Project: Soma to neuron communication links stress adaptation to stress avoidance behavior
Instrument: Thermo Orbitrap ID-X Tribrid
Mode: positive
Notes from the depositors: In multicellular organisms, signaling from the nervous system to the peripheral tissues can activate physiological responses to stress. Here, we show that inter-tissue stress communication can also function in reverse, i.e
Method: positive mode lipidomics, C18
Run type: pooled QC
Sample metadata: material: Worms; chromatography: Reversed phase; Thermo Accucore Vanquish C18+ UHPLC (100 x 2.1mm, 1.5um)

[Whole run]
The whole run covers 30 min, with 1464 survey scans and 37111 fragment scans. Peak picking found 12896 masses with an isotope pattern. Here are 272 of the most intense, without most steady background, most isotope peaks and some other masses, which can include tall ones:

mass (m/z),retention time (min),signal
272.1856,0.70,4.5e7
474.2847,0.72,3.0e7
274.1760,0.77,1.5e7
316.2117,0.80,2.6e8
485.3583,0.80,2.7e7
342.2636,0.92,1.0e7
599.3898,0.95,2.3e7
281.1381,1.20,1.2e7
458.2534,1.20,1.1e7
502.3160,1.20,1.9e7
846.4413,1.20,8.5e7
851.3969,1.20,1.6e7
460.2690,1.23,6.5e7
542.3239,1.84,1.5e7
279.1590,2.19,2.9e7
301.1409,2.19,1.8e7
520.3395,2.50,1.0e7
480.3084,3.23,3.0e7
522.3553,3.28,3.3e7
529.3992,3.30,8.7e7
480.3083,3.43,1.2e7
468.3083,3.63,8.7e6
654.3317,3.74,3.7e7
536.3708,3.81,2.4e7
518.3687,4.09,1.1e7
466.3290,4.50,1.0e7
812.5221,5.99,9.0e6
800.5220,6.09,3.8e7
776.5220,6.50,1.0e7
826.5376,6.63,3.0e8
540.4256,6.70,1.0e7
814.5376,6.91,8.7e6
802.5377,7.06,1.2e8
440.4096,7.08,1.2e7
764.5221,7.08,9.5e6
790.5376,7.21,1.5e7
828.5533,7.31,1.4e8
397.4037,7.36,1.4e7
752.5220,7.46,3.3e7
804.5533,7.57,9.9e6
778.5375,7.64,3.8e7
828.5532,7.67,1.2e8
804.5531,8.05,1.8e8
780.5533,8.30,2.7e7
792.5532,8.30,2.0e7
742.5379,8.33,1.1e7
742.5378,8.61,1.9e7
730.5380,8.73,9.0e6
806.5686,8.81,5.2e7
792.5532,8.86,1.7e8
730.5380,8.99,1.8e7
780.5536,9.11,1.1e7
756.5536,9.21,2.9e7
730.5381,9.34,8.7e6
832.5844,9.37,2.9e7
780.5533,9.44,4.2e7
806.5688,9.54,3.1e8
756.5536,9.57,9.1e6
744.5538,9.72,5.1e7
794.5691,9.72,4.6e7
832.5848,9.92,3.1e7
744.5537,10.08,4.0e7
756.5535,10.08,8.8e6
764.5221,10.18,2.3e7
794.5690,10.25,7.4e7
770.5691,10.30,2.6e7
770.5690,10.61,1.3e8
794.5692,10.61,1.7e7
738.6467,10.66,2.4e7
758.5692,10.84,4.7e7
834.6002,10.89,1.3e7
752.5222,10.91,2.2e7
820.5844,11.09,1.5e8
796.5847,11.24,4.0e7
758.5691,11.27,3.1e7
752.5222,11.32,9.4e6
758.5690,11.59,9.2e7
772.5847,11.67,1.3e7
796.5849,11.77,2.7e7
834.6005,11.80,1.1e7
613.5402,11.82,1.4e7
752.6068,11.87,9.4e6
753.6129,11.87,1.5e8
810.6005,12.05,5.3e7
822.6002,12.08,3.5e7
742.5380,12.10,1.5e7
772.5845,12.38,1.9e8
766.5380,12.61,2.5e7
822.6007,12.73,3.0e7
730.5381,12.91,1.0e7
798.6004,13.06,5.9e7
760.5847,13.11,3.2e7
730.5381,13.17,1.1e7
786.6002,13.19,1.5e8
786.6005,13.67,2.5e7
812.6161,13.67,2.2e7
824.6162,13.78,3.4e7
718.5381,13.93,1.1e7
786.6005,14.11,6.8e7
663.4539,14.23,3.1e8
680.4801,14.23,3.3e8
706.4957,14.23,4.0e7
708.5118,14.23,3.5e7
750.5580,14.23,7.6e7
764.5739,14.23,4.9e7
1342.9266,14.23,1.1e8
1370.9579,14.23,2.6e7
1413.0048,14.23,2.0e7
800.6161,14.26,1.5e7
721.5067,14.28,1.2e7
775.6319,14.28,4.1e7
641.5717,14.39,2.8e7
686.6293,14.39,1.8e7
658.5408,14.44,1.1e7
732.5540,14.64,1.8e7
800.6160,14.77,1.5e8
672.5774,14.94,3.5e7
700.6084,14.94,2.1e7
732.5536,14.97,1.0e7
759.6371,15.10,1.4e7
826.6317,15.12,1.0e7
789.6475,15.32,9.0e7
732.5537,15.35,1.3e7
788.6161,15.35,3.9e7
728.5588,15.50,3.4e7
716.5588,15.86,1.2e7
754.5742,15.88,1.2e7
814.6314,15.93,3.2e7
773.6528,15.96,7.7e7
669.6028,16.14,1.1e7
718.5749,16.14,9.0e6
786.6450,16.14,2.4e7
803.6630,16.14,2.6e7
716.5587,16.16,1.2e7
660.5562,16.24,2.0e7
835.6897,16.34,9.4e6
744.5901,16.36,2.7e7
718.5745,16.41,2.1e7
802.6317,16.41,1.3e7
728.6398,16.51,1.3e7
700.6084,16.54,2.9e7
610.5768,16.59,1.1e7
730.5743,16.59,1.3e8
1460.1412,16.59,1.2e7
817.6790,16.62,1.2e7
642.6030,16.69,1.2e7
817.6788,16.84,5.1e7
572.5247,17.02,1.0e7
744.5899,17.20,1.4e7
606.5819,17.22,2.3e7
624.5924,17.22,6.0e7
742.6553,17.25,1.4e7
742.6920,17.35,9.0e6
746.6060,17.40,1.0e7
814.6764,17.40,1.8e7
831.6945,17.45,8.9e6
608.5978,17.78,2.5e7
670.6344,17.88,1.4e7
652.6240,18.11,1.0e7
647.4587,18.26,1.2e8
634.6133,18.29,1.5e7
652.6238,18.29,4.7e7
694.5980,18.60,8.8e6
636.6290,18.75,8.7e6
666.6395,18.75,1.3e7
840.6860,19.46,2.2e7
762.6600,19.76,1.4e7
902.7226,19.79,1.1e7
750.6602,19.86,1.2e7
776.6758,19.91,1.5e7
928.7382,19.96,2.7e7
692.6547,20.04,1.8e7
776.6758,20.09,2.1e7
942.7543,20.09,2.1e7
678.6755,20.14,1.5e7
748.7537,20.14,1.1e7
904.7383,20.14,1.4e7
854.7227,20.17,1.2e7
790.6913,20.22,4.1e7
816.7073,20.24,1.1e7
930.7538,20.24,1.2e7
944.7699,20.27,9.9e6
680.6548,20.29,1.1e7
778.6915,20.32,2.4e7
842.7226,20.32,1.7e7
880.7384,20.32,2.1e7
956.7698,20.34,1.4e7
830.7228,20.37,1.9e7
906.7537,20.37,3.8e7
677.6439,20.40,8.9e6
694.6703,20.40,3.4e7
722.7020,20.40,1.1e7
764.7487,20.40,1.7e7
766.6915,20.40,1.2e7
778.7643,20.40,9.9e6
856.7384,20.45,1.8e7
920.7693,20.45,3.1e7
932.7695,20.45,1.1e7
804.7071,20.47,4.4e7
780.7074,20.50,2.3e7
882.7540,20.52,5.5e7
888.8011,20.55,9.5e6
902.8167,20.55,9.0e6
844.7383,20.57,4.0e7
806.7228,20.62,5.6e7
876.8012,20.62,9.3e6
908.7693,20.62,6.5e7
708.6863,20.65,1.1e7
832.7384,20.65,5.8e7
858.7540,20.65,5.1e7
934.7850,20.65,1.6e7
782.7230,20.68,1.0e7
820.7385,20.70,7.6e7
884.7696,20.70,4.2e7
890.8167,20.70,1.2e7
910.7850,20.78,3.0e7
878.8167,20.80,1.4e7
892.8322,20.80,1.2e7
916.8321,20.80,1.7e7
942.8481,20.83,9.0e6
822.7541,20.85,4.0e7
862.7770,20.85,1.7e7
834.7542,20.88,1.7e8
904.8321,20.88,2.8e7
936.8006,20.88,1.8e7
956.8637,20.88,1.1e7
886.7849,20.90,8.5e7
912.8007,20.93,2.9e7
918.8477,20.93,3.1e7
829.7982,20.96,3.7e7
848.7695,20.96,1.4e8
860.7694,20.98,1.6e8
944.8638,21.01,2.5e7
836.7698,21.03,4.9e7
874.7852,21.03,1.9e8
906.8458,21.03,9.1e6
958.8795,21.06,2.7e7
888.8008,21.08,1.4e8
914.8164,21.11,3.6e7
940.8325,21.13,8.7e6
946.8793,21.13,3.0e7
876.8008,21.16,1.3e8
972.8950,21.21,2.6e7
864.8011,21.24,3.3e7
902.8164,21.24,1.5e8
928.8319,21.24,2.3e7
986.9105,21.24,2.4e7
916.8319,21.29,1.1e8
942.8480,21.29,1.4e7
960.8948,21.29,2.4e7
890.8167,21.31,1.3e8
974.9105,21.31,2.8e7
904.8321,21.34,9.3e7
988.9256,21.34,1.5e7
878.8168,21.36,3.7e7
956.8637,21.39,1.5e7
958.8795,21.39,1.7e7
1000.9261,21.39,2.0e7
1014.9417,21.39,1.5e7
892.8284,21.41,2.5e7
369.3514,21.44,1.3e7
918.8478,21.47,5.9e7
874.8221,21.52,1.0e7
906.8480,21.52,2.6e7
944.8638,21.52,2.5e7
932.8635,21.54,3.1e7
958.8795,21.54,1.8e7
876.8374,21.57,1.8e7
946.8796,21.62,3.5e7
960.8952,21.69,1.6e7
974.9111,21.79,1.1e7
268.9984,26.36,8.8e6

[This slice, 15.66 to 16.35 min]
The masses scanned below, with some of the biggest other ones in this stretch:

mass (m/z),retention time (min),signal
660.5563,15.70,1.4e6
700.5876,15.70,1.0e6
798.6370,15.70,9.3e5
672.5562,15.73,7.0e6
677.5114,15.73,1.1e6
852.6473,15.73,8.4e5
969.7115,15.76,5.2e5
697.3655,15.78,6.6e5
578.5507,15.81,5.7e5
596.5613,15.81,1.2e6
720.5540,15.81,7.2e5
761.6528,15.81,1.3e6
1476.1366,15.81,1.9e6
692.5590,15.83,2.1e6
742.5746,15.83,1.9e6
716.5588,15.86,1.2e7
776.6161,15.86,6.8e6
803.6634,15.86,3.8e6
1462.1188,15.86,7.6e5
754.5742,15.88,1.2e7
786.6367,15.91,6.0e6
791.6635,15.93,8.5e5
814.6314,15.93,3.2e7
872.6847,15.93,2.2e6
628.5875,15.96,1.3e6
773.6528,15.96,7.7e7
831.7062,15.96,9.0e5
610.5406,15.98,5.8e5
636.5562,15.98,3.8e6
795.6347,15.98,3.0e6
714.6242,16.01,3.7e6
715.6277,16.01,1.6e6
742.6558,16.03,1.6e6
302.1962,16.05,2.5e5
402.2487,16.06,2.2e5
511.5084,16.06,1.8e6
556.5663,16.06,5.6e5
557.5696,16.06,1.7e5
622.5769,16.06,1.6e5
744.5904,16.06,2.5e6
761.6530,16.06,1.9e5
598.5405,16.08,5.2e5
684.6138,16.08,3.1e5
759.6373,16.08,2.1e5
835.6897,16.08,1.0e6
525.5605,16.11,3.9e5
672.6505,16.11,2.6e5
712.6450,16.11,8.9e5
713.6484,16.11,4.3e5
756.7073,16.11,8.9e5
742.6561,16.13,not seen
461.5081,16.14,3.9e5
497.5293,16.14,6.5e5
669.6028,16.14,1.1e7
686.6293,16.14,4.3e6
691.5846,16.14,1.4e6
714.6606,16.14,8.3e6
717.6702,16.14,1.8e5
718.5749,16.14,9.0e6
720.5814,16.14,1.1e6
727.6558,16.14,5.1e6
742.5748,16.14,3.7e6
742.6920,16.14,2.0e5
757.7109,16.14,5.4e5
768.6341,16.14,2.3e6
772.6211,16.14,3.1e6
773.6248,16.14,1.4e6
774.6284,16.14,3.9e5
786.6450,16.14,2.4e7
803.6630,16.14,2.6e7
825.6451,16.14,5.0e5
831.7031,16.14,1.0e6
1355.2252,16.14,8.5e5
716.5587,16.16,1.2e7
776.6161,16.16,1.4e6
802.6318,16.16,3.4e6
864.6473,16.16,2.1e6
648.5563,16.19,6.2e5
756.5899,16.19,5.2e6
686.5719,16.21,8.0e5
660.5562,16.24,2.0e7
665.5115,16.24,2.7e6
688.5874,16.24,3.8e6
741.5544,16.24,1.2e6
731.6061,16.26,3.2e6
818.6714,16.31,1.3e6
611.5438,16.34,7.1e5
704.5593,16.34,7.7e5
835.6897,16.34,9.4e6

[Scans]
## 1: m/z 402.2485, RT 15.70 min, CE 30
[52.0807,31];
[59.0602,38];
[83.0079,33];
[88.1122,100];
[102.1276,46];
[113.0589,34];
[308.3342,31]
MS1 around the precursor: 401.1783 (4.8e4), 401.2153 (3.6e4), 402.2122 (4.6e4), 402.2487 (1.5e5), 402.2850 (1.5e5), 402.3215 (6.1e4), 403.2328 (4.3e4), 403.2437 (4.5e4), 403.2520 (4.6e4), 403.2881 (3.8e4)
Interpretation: Ion formula probably C20H36NO7+. This scan alone may not settle the call. (p = 0.71) The spectrum may be mixed.
Peak assignments:
- 113.0589 = C6H9O2+
- 102.1276 = C6H16N+
- 88.1122 = C5H14N+

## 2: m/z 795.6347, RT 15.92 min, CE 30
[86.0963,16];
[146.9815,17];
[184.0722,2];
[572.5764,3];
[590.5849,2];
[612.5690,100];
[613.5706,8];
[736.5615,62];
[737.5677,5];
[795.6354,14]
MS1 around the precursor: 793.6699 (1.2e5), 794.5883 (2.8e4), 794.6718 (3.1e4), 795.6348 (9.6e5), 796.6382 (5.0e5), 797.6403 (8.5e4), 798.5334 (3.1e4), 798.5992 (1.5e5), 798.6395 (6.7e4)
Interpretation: C44H89N2NaO6P+; most likely C44H89N2O6P as [M+Na]+. No structure assigned. (p = 0.77). Likely class: Sphingolipids.
Peak assignments:
- 795.6354 = precursor
- 736.5615 = C41H80NNaO6P+ (C3H9N lost)
- 146.9815 = C2H5NaO4P+
- 86.0963 = C5H12N+

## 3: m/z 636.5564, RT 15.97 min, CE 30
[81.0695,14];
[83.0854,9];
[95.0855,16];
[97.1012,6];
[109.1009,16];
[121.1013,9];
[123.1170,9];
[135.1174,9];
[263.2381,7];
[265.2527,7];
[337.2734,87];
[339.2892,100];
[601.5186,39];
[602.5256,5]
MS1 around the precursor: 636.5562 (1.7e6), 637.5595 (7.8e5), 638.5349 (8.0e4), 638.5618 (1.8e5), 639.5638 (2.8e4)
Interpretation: Fragments are those of a diacylglycerol. Mass fits DG 18:1_18:2, C39H70O5, as [M+NH4]+. Chain lengths come from the fragments; sn-positions and double-bond positions are open.
Peak assignments:
- 601.5186 = C39H69O4+ (H2O + NH3 lost)
- 339.2892 = C21H39O3+
- 337.2734 = C21H37O3+
- 265.2527 = C18H33O+
- 135.1174 = C10H15+
- 123.1170 = C9H15+
- 121.1013 = C9H13+
- 109.1009 = C8H13+
- 97.1012 = C7H13+
- 95.0855 = C7H11+
- 83.0854 = C6H11+
- 81.0695 = C6H9+

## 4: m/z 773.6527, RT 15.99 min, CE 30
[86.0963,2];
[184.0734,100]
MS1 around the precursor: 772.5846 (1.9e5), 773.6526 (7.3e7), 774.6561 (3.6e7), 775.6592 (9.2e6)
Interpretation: Comes out with scan 2, and together they fit one molecule, C44H89N2O6P, as [M+Na]+ there and [M+H]+ here. Lipid SM 39:1;O2 (C44H89N2O6P, [M+H]+); chains and positions are not fixed. (p = 0.97).
Peak assignments:
- 184.0734 = C5H15NO4P+

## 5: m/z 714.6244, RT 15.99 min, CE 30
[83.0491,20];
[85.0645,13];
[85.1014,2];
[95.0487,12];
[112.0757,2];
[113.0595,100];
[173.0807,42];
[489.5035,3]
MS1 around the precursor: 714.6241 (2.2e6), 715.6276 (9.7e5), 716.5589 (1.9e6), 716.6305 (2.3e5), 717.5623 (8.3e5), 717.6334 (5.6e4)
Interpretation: Ion formula probably C42H84NO7+. (p = 0.75).
Peak assignments:
- 173.0807 = C8H13O4+
- 113.0595 = C6H9O2+
- 95.0487 = C6H7O+
- 85.0645 = C5H9O+
- 83.0491 = C5H7O+

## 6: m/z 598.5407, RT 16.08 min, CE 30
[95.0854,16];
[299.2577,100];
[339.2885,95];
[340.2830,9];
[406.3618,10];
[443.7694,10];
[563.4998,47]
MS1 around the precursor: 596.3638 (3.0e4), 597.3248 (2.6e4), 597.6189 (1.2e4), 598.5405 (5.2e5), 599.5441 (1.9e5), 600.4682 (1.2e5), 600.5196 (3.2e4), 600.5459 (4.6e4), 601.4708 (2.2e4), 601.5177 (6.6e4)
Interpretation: Lipid: DG 15:0_18:1 (C36H68O5, [M+NH4]+). Chain lengths come from the fragments; sn-positions and double-bond positions are open.
Peak assignments:
- 339.2885 = C21H39O3+
- 299.2577 = C18H35O3+
- 95.0854 = C7H11+

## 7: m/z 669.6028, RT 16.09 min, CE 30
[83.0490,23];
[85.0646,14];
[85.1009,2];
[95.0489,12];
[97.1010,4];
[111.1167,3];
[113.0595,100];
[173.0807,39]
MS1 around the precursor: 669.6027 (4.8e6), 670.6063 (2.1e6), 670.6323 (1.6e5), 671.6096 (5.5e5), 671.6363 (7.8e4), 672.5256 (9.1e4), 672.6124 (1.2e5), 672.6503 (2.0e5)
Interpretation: C41H81O6+; most likely C41H80O6 as [M+H]+. No structure assigned. (p = 0.78).
Peak assignments:
- 173.0807 = C8H13O4+
- 113.0595 = C6H9O2+
- 97.1010 = C7H13+
- 95.0489 = C6H7O+
- 85.0646 = C5H9O+
- 83.0490 = C5H7O+

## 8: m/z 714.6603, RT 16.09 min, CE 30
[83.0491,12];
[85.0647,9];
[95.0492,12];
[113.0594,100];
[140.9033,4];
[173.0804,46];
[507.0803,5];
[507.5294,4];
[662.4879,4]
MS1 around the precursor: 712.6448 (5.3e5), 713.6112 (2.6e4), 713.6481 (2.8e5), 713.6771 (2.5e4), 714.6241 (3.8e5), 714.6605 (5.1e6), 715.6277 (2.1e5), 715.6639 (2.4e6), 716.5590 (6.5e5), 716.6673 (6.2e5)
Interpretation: Best formula C43H84O6 as [M+NH4]+; not identified further.
Peak assignments:
- 173.0804 = C8H13O4+
- 113.0594 = C6H9O2+
- 95.0492 = C6H7O+
- 85.0647 = C5H9O+
- 83.0491 = C5H7O+

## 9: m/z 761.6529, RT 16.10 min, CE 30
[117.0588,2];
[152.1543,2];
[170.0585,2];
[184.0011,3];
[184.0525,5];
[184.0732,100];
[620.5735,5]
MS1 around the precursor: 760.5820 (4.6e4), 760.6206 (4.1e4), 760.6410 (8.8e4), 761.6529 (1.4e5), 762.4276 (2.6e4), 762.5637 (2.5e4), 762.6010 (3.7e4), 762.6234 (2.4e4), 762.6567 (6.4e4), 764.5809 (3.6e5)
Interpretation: Fragments are those of a sphingomyelin. Mass fits SM 38:0;O2, C43H89N2O6P, as [M+H]+.
Peak assignments:
- 620.5735 = C36H79NO4P+
- 184.0732 = C5H15NO4P+

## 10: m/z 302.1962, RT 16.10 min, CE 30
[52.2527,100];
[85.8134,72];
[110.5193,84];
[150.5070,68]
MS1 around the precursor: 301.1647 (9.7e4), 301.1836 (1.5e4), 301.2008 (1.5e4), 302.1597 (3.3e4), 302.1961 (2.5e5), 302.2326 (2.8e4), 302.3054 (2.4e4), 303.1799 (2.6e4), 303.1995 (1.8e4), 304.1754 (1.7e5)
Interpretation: Ion formula probably C15H28NO5+. This scan alone may not settle the call. Much of the strong signal is not assigned to this ion.

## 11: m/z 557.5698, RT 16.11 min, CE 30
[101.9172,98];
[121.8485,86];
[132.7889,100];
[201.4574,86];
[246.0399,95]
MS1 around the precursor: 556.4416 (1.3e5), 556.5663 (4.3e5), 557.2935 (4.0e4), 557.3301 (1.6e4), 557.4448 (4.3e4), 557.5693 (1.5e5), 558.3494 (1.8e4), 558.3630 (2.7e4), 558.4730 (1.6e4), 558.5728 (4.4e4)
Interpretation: Ion formula probably C35H74NO3+. What was isolated is the M+1 isotope of that ion.

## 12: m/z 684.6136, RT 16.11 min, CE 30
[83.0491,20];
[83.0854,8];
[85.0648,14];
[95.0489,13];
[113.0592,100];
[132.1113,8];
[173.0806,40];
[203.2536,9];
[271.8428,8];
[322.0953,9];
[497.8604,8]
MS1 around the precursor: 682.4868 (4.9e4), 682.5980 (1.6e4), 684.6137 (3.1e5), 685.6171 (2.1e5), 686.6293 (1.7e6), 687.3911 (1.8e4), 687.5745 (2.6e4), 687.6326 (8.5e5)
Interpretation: Ion formula probably C41H82NO6+.
Peak assignments:
- 173.0806 = C8H13O4+
- 113.0592 = C6H9O2+
- 95.0489 = C6H7O+
- 85.0648 = C5H9O+
- 83.0854 = C6H11+
- 83.0491 = C5H7O+

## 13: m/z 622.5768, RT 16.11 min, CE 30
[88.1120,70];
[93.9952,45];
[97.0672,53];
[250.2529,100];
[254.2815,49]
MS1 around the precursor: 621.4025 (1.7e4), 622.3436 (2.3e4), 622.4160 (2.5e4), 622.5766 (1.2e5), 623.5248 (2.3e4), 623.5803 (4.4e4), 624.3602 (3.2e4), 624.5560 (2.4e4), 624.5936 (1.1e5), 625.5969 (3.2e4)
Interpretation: Ion formula probably C39H76NO4+. (p = 0.64).
Peak assignments:
- 250.2529 = C17H32N+
- 88.1120 = C5H14N+

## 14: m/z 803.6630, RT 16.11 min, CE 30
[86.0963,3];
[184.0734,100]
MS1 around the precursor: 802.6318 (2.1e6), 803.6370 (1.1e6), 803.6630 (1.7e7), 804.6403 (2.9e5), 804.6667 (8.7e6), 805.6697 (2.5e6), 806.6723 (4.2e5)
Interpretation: Ion formula probably C45H92N2O7P+. (p = 0.72).
Peak assignments:
- 184.0734 = C5H15NO4P+

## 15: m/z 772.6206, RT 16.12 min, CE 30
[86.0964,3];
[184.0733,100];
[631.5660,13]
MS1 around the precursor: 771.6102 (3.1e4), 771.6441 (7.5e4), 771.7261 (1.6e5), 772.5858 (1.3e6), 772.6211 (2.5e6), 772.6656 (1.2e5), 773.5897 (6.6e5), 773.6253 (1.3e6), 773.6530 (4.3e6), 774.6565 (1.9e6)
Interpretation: Level 3: PC O-36:2 | C44H86NO7P | [M+H]+.
Peak assignments:
- 631.5660 = C41H75O4+
- 184.0733 = C5H15NO4P+

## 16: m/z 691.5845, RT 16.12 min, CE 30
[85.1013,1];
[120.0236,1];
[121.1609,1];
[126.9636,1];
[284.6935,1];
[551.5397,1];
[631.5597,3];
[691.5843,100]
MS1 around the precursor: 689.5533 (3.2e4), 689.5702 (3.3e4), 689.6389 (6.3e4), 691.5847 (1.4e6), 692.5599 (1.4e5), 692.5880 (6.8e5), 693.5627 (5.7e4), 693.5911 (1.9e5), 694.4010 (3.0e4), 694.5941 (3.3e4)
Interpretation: Elutes with scan 7, and together they fit one molecule, C41H80O6, as [M+H]+ there and [M+Na]+ here. The ion is then C41H80NaO6+.

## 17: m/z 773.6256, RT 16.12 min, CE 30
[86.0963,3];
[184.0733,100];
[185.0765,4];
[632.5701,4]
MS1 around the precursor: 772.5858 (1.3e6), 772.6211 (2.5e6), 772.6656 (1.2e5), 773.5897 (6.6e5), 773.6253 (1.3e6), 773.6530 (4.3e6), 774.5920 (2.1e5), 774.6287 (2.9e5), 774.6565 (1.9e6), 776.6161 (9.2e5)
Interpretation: Lipid PC O-36:2 (C44H86NO7P, [M+H]+); chains and positions are not fixed. What was isolated is the M+1 isotope of that ion. (p = 0.92) The spectrum may be mixed.

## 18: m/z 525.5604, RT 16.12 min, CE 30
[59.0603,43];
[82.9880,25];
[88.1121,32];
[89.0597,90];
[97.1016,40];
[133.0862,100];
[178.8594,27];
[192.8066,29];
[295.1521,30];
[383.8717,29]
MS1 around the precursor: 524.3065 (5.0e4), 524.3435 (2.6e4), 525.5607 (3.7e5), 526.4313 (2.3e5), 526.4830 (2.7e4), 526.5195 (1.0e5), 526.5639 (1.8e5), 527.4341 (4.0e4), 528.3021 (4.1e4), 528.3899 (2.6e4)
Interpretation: By mass alone: 89.0597 C4H9O2+, 88.1121 C5H14N+, 59.0603 C2H7N2+. Often a marker: 89.0597 (polyethylene glycol unit); isomers are possible.

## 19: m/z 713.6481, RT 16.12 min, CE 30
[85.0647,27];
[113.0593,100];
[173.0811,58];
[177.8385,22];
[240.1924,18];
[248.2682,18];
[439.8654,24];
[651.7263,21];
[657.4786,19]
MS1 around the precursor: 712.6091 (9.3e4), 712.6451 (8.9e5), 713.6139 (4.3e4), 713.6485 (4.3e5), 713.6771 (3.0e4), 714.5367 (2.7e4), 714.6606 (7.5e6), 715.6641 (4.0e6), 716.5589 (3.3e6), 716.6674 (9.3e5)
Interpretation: Ion formula probably C43H86NO6+.

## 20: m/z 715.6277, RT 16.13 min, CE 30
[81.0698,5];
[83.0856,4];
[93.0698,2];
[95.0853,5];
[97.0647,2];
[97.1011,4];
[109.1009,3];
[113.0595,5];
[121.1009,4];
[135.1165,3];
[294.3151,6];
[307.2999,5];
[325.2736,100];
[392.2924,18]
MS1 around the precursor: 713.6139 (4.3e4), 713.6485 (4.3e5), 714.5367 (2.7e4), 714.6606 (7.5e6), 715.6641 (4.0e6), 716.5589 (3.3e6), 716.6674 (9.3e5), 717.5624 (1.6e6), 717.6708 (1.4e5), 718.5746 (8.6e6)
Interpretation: Ion formula probably C42H84NO7+. What was isolated is the M+1 isotope of that ion. (p = 0.73) The spectrum may be mixed.

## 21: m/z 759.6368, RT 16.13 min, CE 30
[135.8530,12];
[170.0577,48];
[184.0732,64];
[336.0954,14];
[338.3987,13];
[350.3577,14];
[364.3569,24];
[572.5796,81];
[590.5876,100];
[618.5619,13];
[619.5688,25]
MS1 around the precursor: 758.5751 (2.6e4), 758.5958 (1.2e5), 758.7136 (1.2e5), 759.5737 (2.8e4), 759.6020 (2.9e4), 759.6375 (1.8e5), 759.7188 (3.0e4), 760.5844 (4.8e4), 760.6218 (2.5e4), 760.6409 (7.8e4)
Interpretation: Level 3: SM 38:1;O2 | C43H87N2O6P | [M+H]+. Sum composition; the individual chains are not resolved.
Peak assignments:
- 590.5876 = C39H76NO2+
- 364.3569 = C24H46NO+
- 184.0732 = C5H15NO4P+
- 170.0577 = C4H13NO4P+

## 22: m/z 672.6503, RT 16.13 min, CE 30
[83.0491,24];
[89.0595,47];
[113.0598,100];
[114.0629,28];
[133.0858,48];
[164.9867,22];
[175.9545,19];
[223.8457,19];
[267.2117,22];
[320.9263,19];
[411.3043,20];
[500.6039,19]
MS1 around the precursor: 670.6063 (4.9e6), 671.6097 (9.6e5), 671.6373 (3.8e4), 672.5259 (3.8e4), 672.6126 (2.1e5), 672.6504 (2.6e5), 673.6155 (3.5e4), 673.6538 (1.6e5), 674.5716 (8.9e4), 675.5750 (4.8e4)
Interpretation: By mass alone: 133.0858 C6H13O3+, 113.0598 C6H9O2+, 89.0595 C4H9O2+, 83.0491 C5H7O+. Often a marker: 133.0858 (polyethylene glycol unit), 89.0595 (polyethylene glycol unit); isomers are possible.

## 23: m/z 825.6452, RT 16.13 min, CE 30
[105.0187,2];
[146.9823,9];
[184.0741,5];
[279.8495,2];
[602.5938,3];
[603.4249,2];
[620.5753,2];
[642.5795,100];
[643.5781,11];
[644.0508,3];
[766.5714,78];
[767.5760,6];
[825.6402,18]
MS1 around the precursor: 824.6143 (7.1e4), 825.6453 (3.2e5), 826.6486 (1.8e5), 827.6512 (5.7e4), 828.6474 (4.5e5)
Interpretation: Lipid SM 40:1;O3 (C45H91N2O7P, [M+Na]+); chains and positions are not fixed. (p = 0.97).
Peak assignments:
- 825.6402 = precursor
- 766.5714 = C42H82NNaO7P+ (C3H9N lost)
- 146.9823 = C2H5NaO4P+

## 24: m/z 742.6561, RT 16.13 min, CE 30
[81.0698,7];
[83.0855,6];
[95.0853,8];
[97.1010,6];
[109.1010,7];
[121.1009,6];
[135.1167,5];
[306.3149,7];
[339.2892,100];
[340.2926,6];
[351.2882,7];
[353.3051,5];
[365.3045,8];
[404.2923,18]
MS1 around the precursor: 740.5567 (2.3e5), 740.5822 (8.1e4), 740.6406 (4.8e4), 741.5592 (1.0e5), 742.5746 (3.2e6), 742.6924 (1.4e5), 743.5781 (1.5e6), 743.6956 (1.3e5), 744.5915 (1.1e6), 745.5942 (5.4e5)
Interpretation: The ion is best explained as C44H88NO7+.
Peak assignments:
- 404.2923 = C25H40O4+•
- 365.3045 = C23H41O3+
- 353.3051 = C22H41O3+
- 351.2882 = C22H39O3+
- 339.2892 = C21H39O3+
- 306.3149 = C21H40N+
- 135.1167 = C10H15+
- 121.1009 = C9H13+
- 109.1010 = C8H13+
- 97.1010 = C7H13+
- 95.0853 = C7H11+
- 83.0855 = C6H11+
- 81.0698 = C6H9+

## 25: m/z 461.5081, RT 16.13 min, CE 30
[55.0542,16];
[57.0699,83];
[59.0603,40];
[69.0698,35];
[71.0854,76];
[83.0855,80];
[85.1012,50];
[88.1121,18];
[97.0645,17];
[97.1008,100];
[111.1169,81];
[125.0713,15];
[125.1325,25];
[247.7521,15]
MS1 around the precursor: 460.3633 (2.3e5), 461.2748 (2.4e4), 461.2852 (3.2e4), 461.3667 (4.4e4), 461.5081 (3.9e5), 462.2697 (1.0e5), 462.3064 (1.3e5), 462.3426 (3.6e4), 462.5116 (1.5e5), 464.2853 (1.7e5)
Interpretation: Level 4: C33H65+.
Peak assignments:
- 125.1325 = C9H17+
- 111.1169 = C8H15+
- 97.1008 = C7H13+
- 85.1012 = C6H13+
- 83.0855 = C6H11+
- 71.0854 = C5H11+
- 69.0698 = C5H9+
- 57.0699 = C4H9+
- 55.0542 = C4H7+

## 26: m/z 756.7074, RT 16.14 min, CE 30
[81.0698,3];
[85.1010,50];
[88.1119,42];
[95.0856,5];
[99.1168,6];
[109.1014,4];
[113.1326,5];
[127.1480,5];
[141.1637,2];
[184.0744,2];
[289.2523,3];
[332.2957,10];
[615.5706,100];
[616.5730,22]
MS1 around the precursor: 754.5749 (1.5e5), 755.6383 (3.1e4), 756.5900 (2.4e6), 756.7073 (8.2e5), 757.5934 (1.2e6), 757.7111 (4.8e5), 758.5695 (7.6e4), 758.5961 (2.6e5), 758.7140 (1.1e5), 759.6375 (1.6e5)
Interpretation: Candidate ion formulas, none certain: C46H94NO6+ 0.62. Under C46H94NO6+: assigned ions: 127.1480 C9H19+, 113.1326 C8H17+, 99.1168 C7H15+, 95.0856 C7H11+, 85.1010 C6H13+. The spectrum may be mixed.

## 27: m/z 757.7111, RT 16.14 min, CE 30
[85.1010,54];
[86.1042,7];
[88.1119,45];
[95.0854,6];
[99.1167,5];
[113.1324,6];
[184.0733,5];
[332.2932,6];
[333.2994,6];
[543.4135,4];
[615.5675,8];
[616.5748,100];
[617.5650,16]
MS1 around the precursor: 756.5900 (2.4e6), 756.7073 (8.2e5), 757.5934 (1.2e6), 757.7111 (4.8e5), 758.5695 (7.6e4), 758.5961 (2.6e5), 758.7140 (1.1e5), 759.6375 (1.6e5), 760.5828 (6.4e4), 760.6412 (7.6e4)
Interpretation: By mass alone: 113.1324 C8H17+, 99.1167 C7H15+, 95.0854 C7H11+, 88.1119 C5H14N+, 85.1010 C6H13+. The spectrum may be mixed.

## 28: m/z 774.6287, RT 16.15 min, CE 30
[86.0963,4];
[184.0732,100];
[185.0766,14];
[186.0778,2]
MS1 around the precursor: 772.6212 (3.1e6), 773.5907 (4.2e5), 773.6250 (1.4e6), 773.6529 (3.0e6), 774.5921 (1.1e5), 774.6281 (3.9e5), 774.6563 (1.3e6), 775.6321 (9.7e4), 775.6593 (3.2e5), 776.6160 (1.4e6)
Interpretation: Tentatively the lipid PC O-36:2 (C44H86NO7P, [M+H]+). What was isolated is the M+2 isotope of that ion. (p = 0.67) The spectrum may be mixed.

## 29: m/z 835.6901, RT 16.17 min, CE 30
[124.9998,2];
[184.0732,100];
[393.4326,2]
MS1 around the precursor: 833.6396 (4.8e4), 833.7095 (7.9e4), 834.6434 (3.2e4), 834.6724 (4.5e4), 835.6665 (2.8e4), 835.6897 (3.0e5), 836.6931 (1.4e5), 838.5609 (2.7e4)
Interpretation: Ion formula probably C46H96N2O8P+. (p = 0.81). Likely class: Glycerophospholipids.
Peak assignments:
- 184.0732 = C5H15NO4P+

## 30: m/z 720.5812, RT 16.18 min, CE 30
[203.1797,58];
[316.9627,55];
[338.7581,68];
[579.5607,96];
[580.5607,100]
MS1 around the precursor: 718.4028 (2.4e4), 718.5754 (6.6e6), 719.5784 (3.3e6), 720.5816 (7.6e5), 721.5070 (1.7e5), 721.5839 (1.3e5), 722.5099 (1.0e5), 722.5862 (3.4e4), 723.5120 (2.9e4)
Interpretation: Ion formula probably C40H81NO7P+. What was isolated is the M+2 isotope of that ion.

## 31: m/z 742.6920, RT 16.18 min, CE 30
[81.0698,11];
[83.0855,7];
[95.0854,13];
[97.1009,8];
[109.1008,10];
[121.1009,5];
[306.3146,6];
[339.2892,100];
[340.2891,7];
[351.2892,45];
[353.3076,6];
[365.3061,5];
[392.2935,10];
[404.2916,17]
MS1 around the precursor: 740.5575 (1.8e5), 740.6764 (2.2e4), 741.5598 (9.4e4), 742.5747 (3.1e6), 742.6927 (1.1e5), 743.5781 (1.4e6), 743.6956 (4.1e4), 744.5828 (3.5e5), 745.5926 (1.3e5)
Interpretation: Candidate ion formulas, none certain: C45H92NO6+ 0.91. Top candidate: [M+NH4]+ of C45H88O6. Under C45H92NO6+: assigned product ions: 351.2892 C22H39O3+, 339.2892 C21H39O3+, 306.3146 C21H40N+, 121.1009 C9H13+, 109.1008 C8H13+, 97.1009 C7H13+, 95.0854 C7H11+, 83.0855 C6H11+, 81.0698 C6H9+. The spectrum may be mixed.

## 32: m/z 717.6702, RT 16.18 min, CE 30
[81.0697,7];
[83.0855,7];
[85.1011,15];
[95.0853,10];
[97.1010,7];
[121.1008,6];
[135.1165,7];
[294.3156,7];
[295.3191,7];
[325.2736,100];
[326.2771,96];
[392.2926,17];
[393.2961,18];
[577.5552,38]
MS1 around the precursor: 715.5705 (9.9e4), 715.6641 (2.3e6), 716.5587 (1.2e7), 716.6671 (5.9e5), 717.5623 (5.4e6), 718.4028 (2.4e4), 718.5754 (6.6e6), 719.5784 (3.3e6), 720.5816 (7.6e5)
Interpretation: By mass alone: 135.1165 C10H15+, 121.1008 C9H13+, 97.1010 C7H13+, 95.0853 C7H11+, 85.1011 C6H13+, 83.0855 C6H11+, 81.0697 C6H9+. The spectrum may be mixed.

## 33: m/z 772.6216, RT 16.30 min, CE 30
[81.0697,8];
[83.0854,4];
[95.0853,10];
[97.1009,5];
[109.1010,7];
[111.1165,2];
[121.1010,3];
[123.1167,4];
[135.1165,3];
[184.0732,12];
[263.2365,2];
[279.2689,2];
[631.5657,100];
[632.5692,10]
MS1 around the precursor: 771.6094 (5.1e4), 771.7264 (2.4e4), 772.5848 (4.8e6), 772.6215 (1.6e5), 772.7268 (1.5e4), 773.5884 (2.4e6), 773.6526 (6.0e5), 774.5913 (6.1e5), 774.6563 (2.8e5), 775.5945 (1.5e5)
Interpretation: Likely the lipid PC O-36:2 (C44H86NO7P, [M+H]+). This scan alone may not settle the call. (p = 0.83) The spectrum may be mixed.
Peak assignments:
- 631.5657 = C41H75O4+
- 184.0732 = C5H15NO4P+
- 109.1010 = C8H13+
- 97.1009 = C7H13+
- 95.0853 = C7H11+
- 83.0854 = C6H11+
- 81.0697 = C6H9+

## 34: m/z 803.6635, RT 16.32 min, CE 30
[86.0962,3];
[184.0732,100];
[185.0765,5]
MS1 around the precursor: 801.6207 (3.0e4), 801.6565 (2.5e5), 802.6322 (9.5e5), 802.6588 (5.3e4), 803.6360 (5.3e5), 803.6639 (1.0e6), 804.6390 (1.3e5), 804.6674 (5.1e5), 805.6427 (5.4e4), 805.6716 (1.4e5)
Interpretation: Appears at about the same time as scan 23, and the two masses fit one molecule, C45H91N2O7P, as [M+Na]+ there and [M+H]+ here. So this ion is probably C45H92N2O7P+.
Peak assignments:
- 184.0732 = C5H15NO4P+

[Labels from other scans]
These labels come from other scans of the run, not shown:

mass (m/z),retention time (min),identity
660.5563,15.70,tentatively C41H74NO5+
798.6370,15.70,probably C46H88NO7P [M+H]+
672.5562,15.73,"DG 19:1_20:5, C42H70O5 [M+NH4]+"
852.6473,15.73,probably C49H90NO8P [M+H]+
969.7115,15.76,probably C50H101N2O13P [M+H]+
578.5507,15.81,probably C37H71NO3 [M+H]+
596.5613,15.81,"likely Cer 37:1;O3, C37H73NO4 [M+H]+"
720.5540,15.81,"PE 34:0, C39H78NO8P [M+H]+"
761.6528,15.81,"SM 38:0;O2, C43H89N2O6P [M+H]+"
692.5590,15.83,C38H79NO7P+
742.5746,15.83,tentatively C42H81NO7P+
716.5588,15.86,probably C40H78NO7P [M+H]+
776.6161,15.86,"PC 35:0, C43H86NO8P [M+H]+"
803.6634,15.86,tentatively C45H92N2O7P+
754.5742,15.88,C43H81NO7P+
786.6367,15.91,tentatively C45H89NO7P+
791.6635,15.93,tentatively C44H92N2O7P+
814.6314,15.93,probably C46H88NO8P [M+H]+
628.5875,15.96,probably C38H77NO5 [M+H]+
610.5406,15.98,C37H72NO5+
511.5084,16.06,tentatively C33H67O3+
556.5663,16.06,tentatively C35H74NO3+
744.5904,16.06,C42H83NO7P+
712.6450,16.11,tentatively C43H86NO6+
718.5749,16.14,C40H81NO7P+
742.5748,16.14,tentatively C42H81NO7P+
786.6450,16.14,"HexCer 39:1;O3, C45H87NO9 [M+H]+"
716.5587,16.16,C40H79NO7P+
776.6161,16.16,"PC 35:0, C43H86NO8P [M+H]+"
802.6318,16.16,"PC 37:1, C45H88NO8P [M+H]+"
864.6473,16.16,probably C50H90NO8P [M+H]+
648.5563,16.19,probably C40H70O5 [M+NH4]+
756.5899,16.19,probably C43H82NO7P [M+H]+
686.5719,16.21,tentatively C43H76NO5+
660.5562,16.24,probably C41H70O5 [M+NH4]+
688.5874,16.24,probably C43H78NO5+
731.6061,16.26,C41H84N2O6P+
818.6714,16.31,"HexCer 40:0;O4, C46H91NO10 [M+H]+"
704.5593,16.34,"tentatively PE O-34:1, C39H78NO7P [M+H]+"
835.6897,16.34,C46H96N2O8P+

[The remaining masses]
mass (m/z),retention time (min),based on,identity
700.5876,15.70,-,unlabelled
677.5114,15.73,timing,probably [M+Na]+ of the molecule that gives 672.5562 (DG 19:1_20:5)
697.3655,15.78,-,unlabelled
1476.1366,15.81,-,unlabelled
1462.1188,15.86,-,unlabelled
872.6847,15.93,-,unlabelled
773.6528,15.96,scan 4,"SM 39:1;O2, C44H89N2O6P [M+H]+"
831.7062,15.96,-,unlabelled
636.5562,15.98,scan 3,"DG 18:1_18:2, C39H70O5 [M+NH4]+"
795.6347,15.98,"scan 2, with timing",probably [M+Na]+ of the molecule that gives 773.6528 (SM 39:1;O2)
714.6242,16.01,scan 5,tentatively C42H84NO7+
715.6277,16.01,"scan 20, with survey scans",probably an isotope peak of 714.6242
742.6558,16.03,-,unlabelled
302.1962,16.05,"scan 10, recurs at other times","tentatively C15H28NO5+ (the spectrum may be mixed) (perhaps background, or a peak's tail)"
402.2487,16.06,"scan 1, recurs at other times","tentatively C20H36NO7+ (the spectrum may be mixed) (perhaps background, or a peak's tail)"
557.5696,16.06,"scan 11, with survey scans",probably an isotope peak of 556.5663
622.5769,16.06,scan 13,tentatively C39H76NO4+
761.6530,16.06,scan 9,"SM 38:0;O2, C43H89N2O6P [M+H]+"
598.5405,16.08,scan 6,"DG 15:0_18:1, C36H68O5 [M+NH4]+"
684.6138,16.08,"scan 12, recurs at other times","tentatively C41H82NO6+ (perhaps background, or a peak's tail)"
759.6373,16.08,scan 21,"SM 38:1;O2, C43H87N2O6P [M+H]+"
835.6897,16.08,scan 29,tentatively C46H96N2O8P+
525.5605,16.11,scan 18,unlabelled
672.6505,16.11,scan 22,unlabelled
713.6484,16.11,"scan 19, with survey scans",probably an isotope peak of 712.6450
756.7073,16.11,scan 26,unlabelled
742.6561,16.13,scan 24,"C44H88NO7+ (not in the survey scan, so doubtful)"
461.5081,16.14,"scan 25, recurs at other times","C33H65+ (perhaps background, or a peak's tail)"
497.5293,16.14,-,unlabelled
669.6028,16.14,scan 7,probably C41H80O6 [M+H]+
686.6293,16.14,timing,probably [M+NH4]+ of the molecule that gives 669.6028 (C41H80O6)
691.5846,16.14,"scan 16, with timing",probably [M+Na]+ of the molecule that gives 669.6028 (C41H80O6)
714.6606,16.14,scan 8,probably C43H84O6 [M+NH4]+
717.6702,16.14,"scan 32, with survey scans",probably an isotope peak of 714.6606
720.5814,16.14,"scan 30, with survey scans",probably an isotope peak of 718.5749
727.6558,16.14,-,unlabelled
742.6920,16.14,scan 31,unlabelled
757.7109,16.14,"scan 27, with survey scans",probably an isotope peak of 756.7073
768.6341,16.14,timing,probably [M+H-H2O]+ of the molecule that gives 786.6450 (HexCer 39:1;O3)
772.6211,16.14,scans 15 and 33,"PC O-36:2, C44H86NO7P [M+H]+"
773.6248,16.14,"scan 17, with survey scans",probably an isotope peak of 772.6211
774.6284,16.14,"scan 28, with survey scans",probably an isotope peak of 772.6211
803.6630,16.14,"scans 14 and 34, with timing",probably [M+H]+ of the molecule that gives 825.6451 (SM 40:1;O3)
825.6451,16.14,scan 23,"SM 40:1;O3, C45H91N2O7P [M+Na]+"
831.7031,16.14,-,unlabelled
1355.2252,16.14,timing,probably [2M+NH4]+ of the molecule that gives 669.6028 (C41H80O6)
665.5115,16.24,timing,probably [M+Na]+ of the molecule that gives 660.5562 (C41H70O5)
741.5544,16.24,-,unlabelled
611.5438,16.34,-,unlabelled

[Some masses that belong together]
- At 15.73 min, 2 masses probably come from one molecule, DG 19:1_20:5 (C42H70O5): 672.5562 [M+NH4]+ and 677.5114 [M+Na]+.
- At 15.96 min, 2 masses probably come from one molecule, SM 39:1;O2 (C44H89N2O6P): 773.6528 [M+H]+ and 795.6347 [M+Na]+.
- At 16.14 min, 2 masses probably come from one molecule, SM 40:1;O3 (C45H91N2O7P): 825.6451 [M+Na]+ and 803.6630 [M+H]+.
- At 16.14 min, 2 masses probably come from one molecule, HexCer 39:1;O3 (C45H87NO9): 786.6450 [M+H]+ and 768.6341 [M+H-H2O]+.
- At 16.14 min, 4 masses probably come from one molecule, C41H80O6: 669.6028 [M+H]+, 691.5846 [M+Na]+, 686.6293 [M+NH4]+ and 1355.2252 [2M+NH4]+.
- At 16.24 min, 2 masses probably come from one molecule, C41H70O5: 660.5562 [M+NH4]+ and 665.5115 [M+Na]+.